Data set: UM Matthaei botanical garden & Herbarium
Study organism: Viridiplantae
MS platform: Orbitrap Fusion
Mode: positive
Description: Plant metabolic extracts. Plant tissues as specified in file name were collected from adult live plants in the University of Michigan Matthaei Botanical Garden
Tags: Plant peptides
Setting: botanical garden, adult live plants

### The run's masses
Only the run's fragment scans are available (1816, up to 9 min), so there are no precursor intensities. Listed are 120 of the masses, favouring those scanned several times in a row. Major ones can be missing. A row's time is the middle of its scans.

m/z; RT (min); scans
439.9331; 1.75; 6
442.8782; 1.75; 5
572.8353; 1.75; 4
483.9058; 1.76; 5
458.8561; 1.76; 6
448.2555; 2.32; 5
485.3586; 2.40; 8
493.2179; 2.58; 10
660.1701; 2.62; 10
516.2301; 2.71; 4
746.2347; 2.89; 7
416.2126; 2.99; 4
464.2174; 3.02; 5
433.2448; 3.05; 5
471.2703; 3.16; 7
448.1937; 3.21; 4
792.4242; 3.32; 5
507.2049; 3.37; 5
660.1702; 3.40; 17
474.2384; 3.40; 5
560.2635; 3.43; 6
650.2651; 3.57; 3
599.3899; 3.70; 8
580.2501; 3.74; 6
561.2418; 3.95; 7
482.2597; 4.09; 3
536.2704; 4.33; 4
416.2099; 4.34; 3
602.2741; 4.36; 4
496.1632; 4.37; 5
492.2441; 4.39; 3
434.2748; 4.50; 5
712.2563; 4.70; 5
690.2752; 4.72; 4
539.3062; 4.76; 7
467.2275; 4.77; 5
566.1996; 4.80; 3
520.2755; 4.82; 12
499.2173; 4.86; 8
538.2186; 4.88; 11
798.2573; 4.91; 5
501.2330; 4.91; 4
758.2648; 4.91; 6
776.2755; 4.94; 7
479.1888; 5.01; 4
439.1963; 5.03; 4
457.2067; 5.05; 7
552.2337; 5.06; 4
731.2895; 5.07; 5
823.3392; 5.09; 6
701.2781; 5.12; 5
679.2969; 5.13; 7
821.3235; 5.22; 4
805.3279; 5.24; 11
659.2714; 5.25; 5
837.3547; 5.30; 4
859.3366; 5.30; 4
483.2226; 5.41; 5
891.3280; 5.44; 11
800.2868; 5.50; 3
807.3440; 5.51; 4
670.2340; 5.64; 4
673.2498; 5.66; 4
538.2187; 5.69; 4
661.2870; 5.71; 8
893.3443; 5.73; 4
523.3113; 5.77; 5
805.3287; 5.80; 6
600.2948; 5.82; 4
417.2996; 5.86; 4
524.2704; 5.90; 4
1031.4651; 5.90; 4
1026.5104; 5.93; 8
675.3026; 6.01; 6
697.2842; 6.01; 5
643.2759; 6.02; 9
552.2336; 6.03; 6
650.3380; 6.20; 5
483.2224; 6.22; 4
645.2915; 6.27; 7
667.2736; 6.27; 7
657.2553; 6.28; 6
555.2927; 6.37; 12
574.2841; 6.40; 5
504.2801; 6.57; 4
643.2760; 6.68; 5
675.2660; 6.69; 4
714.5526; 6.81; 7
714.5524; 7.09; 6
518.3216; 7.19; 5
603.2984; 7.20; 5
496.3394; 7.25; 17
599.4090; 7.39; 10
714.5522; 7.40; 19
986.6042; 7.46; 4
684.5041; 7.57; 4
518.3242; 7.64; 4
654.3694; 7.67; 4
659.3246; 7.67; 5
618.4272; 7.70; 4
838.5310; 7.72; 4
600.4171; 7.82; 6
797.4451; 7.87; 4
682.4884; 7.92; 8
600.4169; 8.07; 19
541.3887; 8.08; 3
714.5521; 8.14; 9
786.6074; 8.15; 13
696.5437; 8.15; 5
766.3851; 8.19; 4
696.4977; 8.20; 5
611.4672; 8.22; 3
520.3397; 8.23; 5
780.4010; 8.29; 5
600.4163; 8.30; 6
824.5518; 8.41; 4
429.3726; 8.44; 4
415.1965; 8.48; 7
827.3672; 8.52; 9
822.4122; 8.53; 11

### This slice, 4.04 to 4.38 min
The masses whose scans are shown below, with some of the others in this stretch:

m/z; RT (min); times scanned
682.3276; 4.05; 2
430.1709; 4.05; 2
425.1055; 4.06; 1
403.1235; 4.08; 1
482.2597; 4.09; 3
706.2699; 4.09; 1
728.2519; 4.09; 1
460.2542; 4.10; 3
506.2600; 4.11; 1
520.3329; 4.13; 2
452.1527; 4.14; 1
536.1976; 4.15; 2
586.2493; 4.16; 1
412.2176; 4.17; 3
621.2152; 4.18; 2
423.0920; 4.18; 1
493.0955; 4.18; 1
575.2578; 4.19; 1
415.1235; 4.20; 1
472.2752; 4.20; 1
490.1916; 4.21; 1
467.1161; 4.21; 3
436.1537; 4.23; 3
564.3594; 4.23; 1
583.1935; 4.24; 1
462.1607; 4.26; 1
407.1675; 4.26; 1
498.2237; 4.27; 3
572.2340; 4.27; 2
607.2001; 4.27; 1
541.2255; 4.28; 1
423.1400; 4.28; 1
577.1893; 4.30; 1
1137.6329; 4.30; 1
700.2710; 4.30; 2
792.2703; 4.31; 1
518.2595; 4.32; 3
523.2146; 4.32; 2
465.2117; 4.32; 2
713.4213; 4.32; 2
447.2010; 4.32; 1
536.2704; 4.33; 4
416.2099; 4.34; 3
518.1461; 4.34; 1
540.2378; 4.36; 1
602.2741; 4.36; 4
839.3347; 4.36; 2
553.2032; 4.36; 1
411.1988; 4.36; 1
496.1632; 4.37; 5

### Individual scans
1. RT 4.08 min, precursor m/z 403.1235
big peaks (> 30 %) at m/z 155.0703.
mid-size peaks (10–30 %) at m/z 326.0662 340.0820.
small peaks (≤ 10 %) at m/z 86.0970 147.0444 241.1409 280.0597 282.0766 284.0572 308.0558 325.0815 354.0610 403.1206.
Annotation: C17H23O11+; most likely C17H22O11 as [M+H]+. No structure assigned. Another ion of the same compound would help confirm this. Confidence 0.91.
Annotated peaks: 155.0703: C8H11O3+; 403.1206: C17H23O11+ (precursor)

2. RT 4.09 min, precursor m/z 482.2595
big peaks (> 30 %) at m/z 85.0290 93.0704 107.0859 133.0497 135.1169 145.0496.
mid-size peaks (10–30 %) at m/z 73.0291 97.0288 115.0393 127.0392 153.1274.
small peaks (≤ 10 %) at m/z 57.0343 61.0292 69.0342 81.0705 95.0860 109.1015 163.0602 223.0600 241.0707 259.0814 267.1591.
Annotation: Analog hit: [(1S,5R)-6,6-Dimethylbicyclo[3.1.1]hept-2-en-2-yl]methyl 6-O-alpha-L-arabinopyranosyl-beta-D-glucopyranoside | CC1(C)C2CC=C(COC3OC(COC4OCC(O)C(O)C4O)C(O)C(O)C3O)C1C2 | [M+NH4]+ | delta +18.0106 | +H2O. (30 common, 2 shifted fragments) Ion formula C21H40NO11+. The formula is firmer than the structure.
Annotated peaks: 57.0343: C3H5O+; 61.0292: C2H5O2+; 69.0342: C4H5O+; 73.0291: C3H5O2+; 85.0290: C4H5O2+; 93.0704: C7H9+; 97.0288: C5H5O2+; 107.0859: C8H11+; 115.0393: C5H7O3+; 127.0392: C6H7O3+; 133.0497: C5H9O4+; 135.1169: C10H15+; 145.0496: C6H9O4+; 153.1274: C10H17O+; 163.0602: C6H11O5+; 223.0600: C11H11O5+; 241.0707: C11H13O6+; 259.0814: C11H15O7+

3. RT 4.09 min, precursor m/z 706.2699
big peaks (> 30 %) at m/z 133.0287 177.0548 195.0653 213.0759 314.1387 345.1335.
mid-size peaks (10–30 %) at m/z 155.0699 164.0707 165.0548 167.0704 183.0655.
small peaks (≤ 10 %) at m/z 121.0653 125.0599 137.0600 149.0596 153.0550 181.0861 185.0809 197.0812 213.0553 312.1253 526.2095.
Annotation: Tentative composition C34H44NO15+. Confidence 0.81.
Annotated peaks: 121.0653: C8H9O+; 125.0599: C7H9O2+; 133.0287: C8H5O2+; 137.0600: C8H9O2+; 149.0596: C9H9O2+; 153.0550: C8H9O3+; 155.0699: C8H11O3+; 164.0707: C9H10NO2+; 165.0548: C9H9O3+; 167.0704: C9H11O3+; 177.0548: C10H9O3+; 181.0861: C10H13O3+; 183.0655: C9H11O4+; 185.0809: C9H13O4+; 195.0653: C10H11O4+; 197.0812: C10H13O4+; 213.0553: C13H9O3+; 213.0759: C10H13O5+; 314.1387: C18H20NO4+; 345.1335: C19H21O6+

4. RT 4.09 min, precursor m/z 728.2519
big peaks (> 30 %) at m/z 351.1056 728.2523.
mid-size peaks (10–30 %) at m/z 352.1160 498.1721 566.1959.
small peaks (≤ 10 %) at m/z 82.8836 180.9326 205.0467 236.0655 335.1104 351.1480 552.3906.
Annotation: Tentative composition C34H43NNaO15+. Another ion of the same compound would help confirm this. Confidence 0.79.
Annotated peaks: 205.0467: C9H10NaO4+; 236.0655: C10H13NaO5+•; 335.1104: C15H20NaO7+; 351.1056: C15H20NaO8+; 351.1480: C21H21NO4+•; 352.1160: C18H19NNaO5+; 566.1959: C25H35NaO13+•; 728.2523: C34H43NNaO15+ (precursor)

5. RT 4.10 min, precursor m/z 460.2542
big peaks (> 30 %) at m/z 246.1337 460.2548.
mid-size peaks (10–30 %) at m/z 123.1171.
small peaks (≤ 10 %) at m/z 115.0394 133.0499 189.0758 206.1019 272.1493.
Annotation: Tentative composition C22H38NO9+. This scan alone may not settle the call. Confidence 0.73.
Annotated peaks: 123.1171: C9H15+; 189.0758: C8H13O5+; 246.1337: C11H20NO5+; 272.1493: C13H22NO5+; 460.2548: C22H38NO9+ (precursor)

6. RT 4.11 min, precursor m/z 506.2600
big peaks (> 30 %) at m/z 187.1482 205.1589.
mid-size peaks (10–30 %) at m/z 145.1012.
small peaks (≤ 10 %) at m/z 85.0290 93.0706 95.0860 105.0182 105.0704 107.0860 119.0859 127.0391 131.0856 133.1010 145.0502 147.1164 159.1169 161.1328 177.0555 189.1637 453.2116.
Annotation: C23H40NO11+; most likely C23H36O11 as [M+NH4]+. No structure assigned. Confidence 0.98.
Annotated peaks: 85.0290: C4H5O2+; 95.0860: C7H11+; 127.0391: C6H7O3+; 131.0856: C10H11+; 133.1010: C10H13+; 145.1012: C11H13+; 159.1169: C12H15+; 161.1328: C12H17+; 177.0555: C10H9O3+; 187.1482: C14H19+; 189.1637: C14H21+; 205.1589: C14H21O+

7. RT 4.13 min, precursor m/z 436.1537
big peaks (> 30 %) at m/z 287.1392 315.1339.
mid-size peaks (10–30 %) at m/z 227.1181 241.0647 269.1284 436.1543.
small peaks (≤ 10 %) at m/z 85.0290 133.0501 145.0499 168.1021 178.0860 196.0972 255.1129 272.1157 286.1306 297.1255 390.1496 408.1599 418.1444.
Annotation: Tentative composition C20H26N3O6S+. Confidence 0.66.
Annotated peaks: 85.0290: C4H5O2+; 145.0499: C6H9O4+; 227.1181: C14H15N2O+; 269.1284: C16H17N2O2+; 287.1392: C16H19N2O3+; 315.1339: C17H19N2O4+; 390.1496: C19H24N3O4S+ (CH2O2 lost); 418.1444: C20H24N3O5S+ (H2O lost); 436.1543: C20H26N3O6S+ (precursor)

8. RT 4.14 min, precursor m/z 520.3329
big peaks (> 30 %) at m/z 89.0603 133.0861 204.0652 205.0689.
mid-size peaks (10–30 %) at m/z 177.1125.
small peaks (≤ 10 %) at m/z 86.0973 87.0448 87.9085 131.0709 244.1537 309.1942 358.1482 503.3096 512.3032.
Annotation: Composition C22H50NO12+; not identified further. Confidence 0.98.
Annotated peaks: 87.0448: C4H7O2+; 89.0603: C4H9O2+; 131.0709: C6H11O3+; 133.0861: C6H13O3+; 177.1125: C8H17O4+; 204.0652: C11H10NO3+; 244.1537: C12H22NO4+

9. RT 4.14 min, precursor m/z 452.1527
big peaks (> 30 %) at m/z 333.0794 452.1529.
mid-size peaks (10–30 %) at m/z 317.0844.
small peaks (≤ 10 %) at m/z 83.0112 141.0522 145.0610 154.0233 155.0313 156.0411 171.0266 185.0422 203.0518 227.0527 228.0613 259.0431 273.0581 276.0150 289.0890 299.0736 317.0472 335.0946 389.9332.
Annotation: C19H27NNaO10+; most likely C19H27NO10 as [M+Na]+. No structure assigned. Confidence 0.92.
Annotated peaks: 141.0522: C5H10NaO3+; 155.0313: C5H8NaO4+; 171.0266: C5H8NaO5+; 227.0527: C8H12NaO6+; 273.0581: C9H14NaO8+; 289.0890: C10H18NaO8+; 299.0736: C11H16NaO8+; 317.0844: C11H18NaO9+; 333.0794: C11H18NaO10+; 335.0946: C11H20NaO10+; 452.1529: C19H27NNaO10+ (precursor)

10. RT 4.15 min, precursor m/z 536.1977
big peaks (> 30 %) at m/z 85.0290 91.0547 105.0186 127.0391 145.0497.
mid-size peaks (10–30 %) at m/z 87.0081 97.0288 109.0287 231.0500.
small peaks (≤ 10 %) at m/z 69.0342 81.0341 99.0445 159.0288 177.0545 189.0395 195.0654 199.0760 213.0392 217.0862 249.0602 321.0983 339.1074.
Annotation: C22H34NO14+; most likely C22H30O14 as [M+NH4]+. No structure assigned. Confidence 0.97.
Annotated peaks: 69.0342: C4H5O+; 81.0341: C5H5O+; 85.0290: C4H5O2+; 87.0081: C3H3O3+; 91.0547: C7H7+; 97.0288: C5H5O2+; 99.0445: C5H7O2+; 105.0186: C3H5O4+; 109.0287: C6H5O2+; 127.0391: C6H7O3+; 145.0497: C6H9O4+; 159.0288: C6H7O5+; 177.0545: C10H9O3+; 189.0395: C7H9O6+; 199.0760: C13H11O2+; 213.0392: C9H9O6+; 217.0862: C13H13O3+; 231.0500: C9H11O7+; 249.0602: C9H13O8+

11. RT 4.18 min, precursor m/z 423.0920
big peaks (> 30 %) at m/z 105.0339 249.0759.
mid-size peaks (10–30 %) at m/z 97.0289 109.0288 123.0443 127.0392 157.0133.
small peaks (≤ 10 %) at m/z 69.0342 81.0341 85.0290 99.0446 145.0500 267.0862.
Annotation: C19H19O11+; most likely C19H18O11 as [M+H]+. No structure assigned. Confidence 0.98. Likely class: Organooxygen compounds.
Annotated peaks: 69.0342: C4H5O+; 81.0341: C5H5O+; 85.0290: C4H5O2+; 97.0289: C5H5O2+; 105.0339: C7H5O+; 109.0288: C6H5O2+; 123.0443: C7H7O2+; 127.0392: C6H7O3+; 157.0133: C6H5O5+; 249.0759: C13H13O5+; 267.0862: C13H15O6+
Possible structures for C19H18O11 [M+H]+ (probability): O=C(OCC1OC(Oc2c(C(=O)O)occc2=O)C(O)C(O)C1O)c1ccccc1 (in silico), p=20%; other, p=80%

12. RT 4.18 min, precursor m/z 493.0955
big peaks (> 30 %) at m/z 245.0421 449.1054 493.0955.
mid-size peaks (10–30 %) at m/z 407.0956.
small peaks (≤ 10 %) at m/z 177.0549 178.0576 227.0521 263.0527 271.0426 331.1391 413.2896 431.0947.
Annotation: C20H22NaO13+; most likely C20H22O13 as [M+Na]+. No structure assigned. Confidence 0.92.
Annotated peaks: 177.0549: C10H9O3+; 245.0421: C11H10NaO5+; 263.0527: C11H12NaO6+; 271.0426: C9H12NaO8+; 407.0956: C17H20NaO10+ (C3H2O3 lost); 449.1054: C19H22NaO11+ (CO2 lost); 493.0955: C20H22NaO13+ (precursor)

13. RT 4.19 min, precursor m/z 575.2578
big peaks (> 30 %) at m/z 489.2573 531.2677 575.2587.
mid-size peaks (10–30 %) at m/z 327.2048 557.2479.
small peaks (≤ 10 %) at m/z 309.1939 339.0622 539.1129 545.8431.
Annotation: Tentative formulas, best first: C33H39N2O5S+, score 0.16. Mass differences fit H2O to 557.2479, CO2 to 531.2677, C3H2O3 to 489.2573.

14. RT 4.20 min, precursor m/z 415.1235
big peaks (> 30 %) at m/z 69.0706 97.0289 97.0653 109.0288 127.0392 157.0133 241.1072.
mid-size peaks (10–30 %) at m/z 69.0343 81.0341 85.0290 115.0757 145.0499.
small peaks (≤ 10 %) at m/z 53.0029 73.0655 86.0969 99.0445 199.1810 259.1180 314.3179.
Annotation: Composition C18H23O11+; not identified further. Confidence 0.93.
Annotated peaks: 69.0343: C4H5O+; 69.0706: C5H9+; 73.0655: C4H9O+; 81.0341: C5H5O+; 85.0290: C4H5O2+; 97.0289: C5H5O2+; 97.0653: C6H9O+; 99.0445: C5H7O2+; 109.0288: C6H5O2+; 115.0757: C6H11O2+; 127.0392: C6H7O3+; 145.0499: C6H9O4+; 157.0133: C6H5O5+; 241.1072: C12H17O5+; 259.1180: C12H19O6+

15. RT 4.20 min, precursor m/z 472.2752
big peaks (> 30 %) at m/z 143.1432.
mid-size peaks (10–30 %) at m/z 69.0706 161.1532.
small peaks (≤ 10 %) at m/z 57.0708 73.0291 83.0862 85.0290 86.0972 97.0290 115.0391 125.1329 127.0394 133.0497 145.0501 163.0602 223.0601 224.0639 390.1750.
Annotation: C20H42NO11+; most likely C20H38O11 as [M+NH4]+. No structure assigned. Confidence 0.99. Likely class: Fatty Acyls.
Annotated peaks: 57.0708: C4H9+; 69.0706: C5H9+; 73.0291: C3H5O2+; 83.0862: C6H11+; 85.0290: C4H5O2+; 97.0290: C5H5O2+; 115.0391: C5H7O3+; 125.1329: C9H17+; 127.0394: C6H7O3+; 133.0497: C5H9O4+; 143.1432: C9H19O+; 145.0501: C6H9O4+; 161.1532: C9H21O2+; 223.0601: C11H11O5+

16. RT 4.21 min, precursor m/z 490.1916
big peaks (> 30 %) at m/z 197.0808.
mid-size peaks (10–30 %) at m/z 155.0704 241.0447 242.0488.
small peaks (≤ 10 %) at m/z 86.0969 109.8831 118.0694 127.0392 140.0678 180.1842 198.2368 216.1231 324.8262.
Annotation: Tentative composition C21H32NO12+. Confidence 0.78.
Annotated peaks: 86.0969: C5H12N+; 127.0392: C6H7O3+; 155.0704: C8H11O3+; 197.0808: C10H13O4+; 216.1231: C10H18NO4+

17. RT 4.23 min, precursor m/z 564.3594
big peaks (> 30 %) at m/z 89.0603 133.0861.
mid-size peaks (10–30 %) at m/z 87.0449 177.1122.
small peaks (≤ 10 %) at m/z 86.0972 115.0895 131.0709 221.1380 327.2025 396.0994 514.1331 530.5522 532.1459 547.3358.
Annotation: Composition C24H54NO13+; not identified further. Confidence 1.00.
Annotated peaks: 87.0449: C4H7O2+; 89.0603: C4H9O2+; 131.0709: C6H11O3+; 133.0861: C6H13O3+; 177.1122: C8H17O4+; 327.2025: C14H31O8+

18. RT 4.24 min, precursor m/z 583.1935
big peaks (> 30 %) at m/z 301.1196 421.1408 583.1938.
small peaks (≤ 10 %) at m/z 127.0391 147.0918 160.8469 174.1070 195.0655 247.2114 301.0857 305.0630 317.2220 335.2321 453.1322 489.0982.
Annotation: Mass differences fit C6H10O5 to 421.1408. By mass alone: 147.0918 C9H11N2+.

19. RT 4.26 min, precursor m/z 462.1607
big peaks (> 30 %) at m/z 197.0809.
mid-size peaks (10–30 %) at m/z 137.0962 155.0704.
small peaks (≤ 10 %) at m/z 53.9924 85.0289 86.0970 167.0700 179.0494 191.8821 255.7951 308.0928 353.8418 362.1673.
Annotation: Tentative composition C19H28NO12+. Confidence 0.79.
Annotated peaks: 137.0962: C9H13O+; 155.0704: C8H11O3+; 167.0700: C9H11O3+; 179.0494: C13H7O+; 197.0809: C10H13O4+

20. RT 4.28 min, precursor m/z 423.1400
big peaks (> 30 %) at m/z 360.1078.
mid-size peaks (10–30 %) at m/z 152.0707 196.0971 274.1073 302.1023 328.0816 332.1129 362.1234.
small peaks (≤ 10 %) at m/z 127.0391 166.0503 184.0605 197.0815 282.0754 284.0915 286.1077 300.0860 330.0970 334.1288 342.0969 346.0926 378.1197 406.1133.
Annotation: Tentative composition C19H23N2O9+. Confidence 0.63.
Annotated peaks: 152.0707: C8H10NO2+; 166.0503: C8H8NO3+; 184.0605: C8H10NO4+; 196.0971: C10H14NO3+; 274.1073: C15H16NO4+; 282.0754: C16H12NO4+; 284.0915: C16H14NO4+; 300.0860: C16H14NO5+; 302.1023: C16H16NO5+; 328.0816: C17H14NO6+; 330.0970: C17H16NO6+ (C2H7NO3 lost); 332.1129: C17H18NO6+ (C2H5NO3 lost); 334.1288: C17H20NO6+ (C2H3NO3 lost); 342.0969: C18H16NO6+; 346.0926: C17H16NO7+ (C2H7NO2 lost); 360.1078: C18H18NO7+ (CH5NO2 lost); 362.1234: C18H20NO7+ (CH3NO2 lost); 406.1133: C19H20NO9+ (NH3 lost)

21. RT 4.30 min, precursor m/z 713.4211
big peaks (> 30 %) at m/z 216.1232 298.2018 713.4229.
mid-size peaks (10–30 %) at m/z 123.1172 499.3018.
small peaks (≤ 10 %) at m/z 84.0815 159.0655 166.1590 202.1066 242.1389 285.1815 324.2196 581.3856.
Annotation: Tentative composition C36H61N2O12+. Confidence 0.67.
Annotated peaks: 84.0815: C5H10N+; 123.1172: C9H15+; 159.0655: C7H11O4+; 216.1232: C10H18NO4+; 242.1389: C12H20NO4+; 285.1815: C14H25N2O4+; 298.2018: C16H28NO4+; 499.3018: C25H43N2O8+; 713.4229: C36H61N2O12+ (precursor)

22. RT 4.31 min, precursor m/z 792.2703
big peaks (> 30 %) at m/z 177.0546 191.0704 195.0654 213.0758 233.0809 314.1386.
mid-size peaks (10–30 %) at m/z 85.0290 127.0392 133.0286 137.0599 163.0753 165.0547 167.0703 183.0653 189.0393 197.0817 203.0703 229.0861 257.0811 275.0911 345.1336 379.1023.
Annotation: Tentative composition C37H46NO18+. Confidence 0.81.
Annotated peaks: 85.0290: C4H5O2+; 127.0392: C6H7O3+; 133.0286: C8H5O2+; 137.0599: C8H9O2+; 163.0753: C10H11O2+; 165.0547: C9H9O3+; 167.0703: C9H11O3+; 177.0546: C10H9O3+; 183.0653: C9H11O4+; 189.0393: C7H9O6+; 191.0704: C11H11O3+; 195.0654: C10H11O4+; 197.0817: C10H13O4+; 203.0703: C12H11O3+; 213.0758: C10H13O5+; 229.0861: C14H13O3+; 233.0809: C13H13O4+; 257.0811: C15H13O4+; 275.0911: C15H15O5+; 314.1386: C18H20NO4+; 345.1336: C19H21O6+; 379.1023: C18H19O9+

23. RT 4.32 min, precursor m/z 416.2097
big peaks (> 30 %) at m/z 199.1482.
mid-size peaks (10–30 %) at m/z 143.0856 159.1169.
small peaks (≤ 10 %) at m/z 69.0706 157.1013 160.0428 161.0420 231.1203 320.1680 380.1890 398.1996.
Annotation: Tentative formulas, best first: C20H34NO6S+, score 0.89. If C20H34NO6S+: assigned product ions: 398.1996 C20H32NO5S+, 320.1680 C18H26NO2S+, 199.1482 C15H19+, 161.0420 C10H9S+, 160.0428 C6H10NO2S+, 159.1169 C12H15+, 157.1013 C12H13+, 143.0856 C11H11+.

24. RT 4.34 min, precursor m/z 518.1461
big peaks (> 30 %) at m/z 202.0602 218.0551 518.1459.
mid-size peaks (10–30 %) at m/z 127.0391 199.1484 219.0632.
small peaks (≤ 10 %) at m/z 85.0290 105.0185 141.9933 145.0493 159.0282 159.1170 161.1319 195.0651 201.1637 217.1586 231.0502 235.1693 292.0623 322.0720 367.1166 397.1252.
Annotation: By mass alone: 159.1170 C12H15+, 127.0391 C6H7O3+, 105.0185 C3H5O4+, 85.0290 C4H5O2+.

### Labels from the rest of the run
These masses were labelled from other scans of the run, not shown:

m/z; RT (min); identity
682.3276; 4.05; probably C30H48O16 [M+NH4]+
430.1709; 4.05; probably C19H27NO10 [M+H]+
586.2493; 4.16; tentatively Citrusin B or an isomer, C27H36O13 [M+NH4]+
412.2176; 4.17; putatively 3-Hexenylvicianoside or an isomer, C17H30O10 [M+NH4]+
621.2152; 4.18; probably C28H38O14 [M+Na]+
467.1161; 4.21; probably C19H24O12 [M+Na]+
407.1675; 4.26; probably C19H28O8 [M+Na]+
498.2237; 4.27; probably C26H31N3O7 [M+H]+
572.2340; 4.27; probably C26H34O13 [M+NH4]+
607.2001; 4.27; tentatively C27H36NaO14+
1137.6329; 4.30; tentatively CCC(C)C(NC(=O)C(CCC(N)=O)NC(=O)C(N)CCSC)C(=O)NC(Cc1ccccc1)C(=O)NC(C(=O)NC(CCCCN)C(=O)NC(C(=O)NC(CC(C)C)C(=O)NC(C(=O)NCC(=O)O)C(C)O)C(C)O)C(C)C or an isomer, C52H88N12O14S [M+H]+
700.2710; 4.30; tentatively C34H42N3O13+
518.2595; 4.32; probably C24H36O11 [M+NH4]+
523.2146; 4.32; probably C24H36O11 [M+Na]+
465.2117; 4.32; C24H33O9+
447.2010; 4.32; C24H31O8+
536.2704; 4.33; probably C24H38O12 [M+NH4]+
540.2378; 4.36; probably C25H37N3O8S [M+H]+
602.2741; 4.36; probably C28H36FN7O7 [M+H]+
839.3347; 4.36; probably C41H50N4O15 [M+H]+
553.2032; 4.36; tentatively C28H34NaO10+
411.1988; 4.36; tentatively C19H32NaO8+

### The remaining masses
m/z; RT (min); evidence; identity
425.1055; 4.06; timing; probably [M+Na]+ of the molecule that gives 403.1235 (C17H22O11)
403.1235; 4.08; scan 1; probably C17H22O11 [M+H]+
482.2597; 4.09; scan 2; C21H40NO11+
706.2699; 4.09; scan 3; tentatively C34H44NO15+
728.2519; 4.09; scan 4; tentatively C34H43NNaO15+
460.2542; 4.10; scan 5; tentatively C22H38NO9+
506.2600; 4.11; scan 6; probably C23H36O11 [M+NH4]+
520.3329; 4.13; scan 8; C22H50NO12+
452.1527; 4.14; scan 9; probably C19H27NO10 [M+Na]+
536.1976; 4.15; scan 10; probably C22H30O14 [M+NH4]+
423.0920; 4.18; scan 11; probably C19H18O11 [M+H]+
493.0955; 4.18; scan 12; probably C20H22O13 [M+Na]+
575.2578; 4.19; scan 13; unlabelled
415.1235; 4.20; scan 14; C18H23O11+
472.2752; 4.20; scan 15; probably C20H38O11 [M+NH4]+
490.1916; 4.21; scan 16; tentatively C21H32NO12+
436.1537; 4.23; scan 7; tentatively C20H26N3O6S+
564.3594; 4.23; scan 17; C24H54NO13+
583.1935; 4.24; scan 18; unlabelled
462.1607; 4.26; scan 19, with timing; probably [M+NH4]+ of the molecule that gives 467.1161 (C19H24O12)
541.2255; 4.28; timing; probably [M+Na]+ of the molecule that gives 536.2704 (C24H38O12)
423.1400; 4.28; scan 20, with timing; tentatively C19H23N2O9+, though it may just be [M+K]+ of the molecule that gives 407.1675 (C19H28O8)
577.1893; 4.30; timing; probably [M+Na]+ of the molecule that gives 572.2340 (C26H34O13)
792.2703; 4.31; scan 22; tentatively C37H46NO18+
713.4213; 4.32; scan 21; tentatively C36H61N2O12+
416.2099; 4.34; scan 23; unlabelled
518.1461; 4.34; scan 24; unlabelled
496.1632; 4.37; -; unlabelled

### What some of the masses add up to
- At 4.08 min, 2 masses probably come from one molecule, C17H22O11: 403.1235 [M+H]+ and 425.1055 [M+Na]+.
- At 4.21 min, 2 masses probably come from one molecule, C19H24O12: 467.1161 [M+Na]+ and 462.1607 [M+NH4]+.
- At 4.27 min, 2 masses probably come from one molecule, C26H34O13: 572.2340 [M+NH4]+ and 577.1893 [M+Na]+.
- At 4.33 min, 2 masses probably come from one molecule, C24H38O12: 536.2704 [M+NH4]+ and 541.2255 [M+Na]+.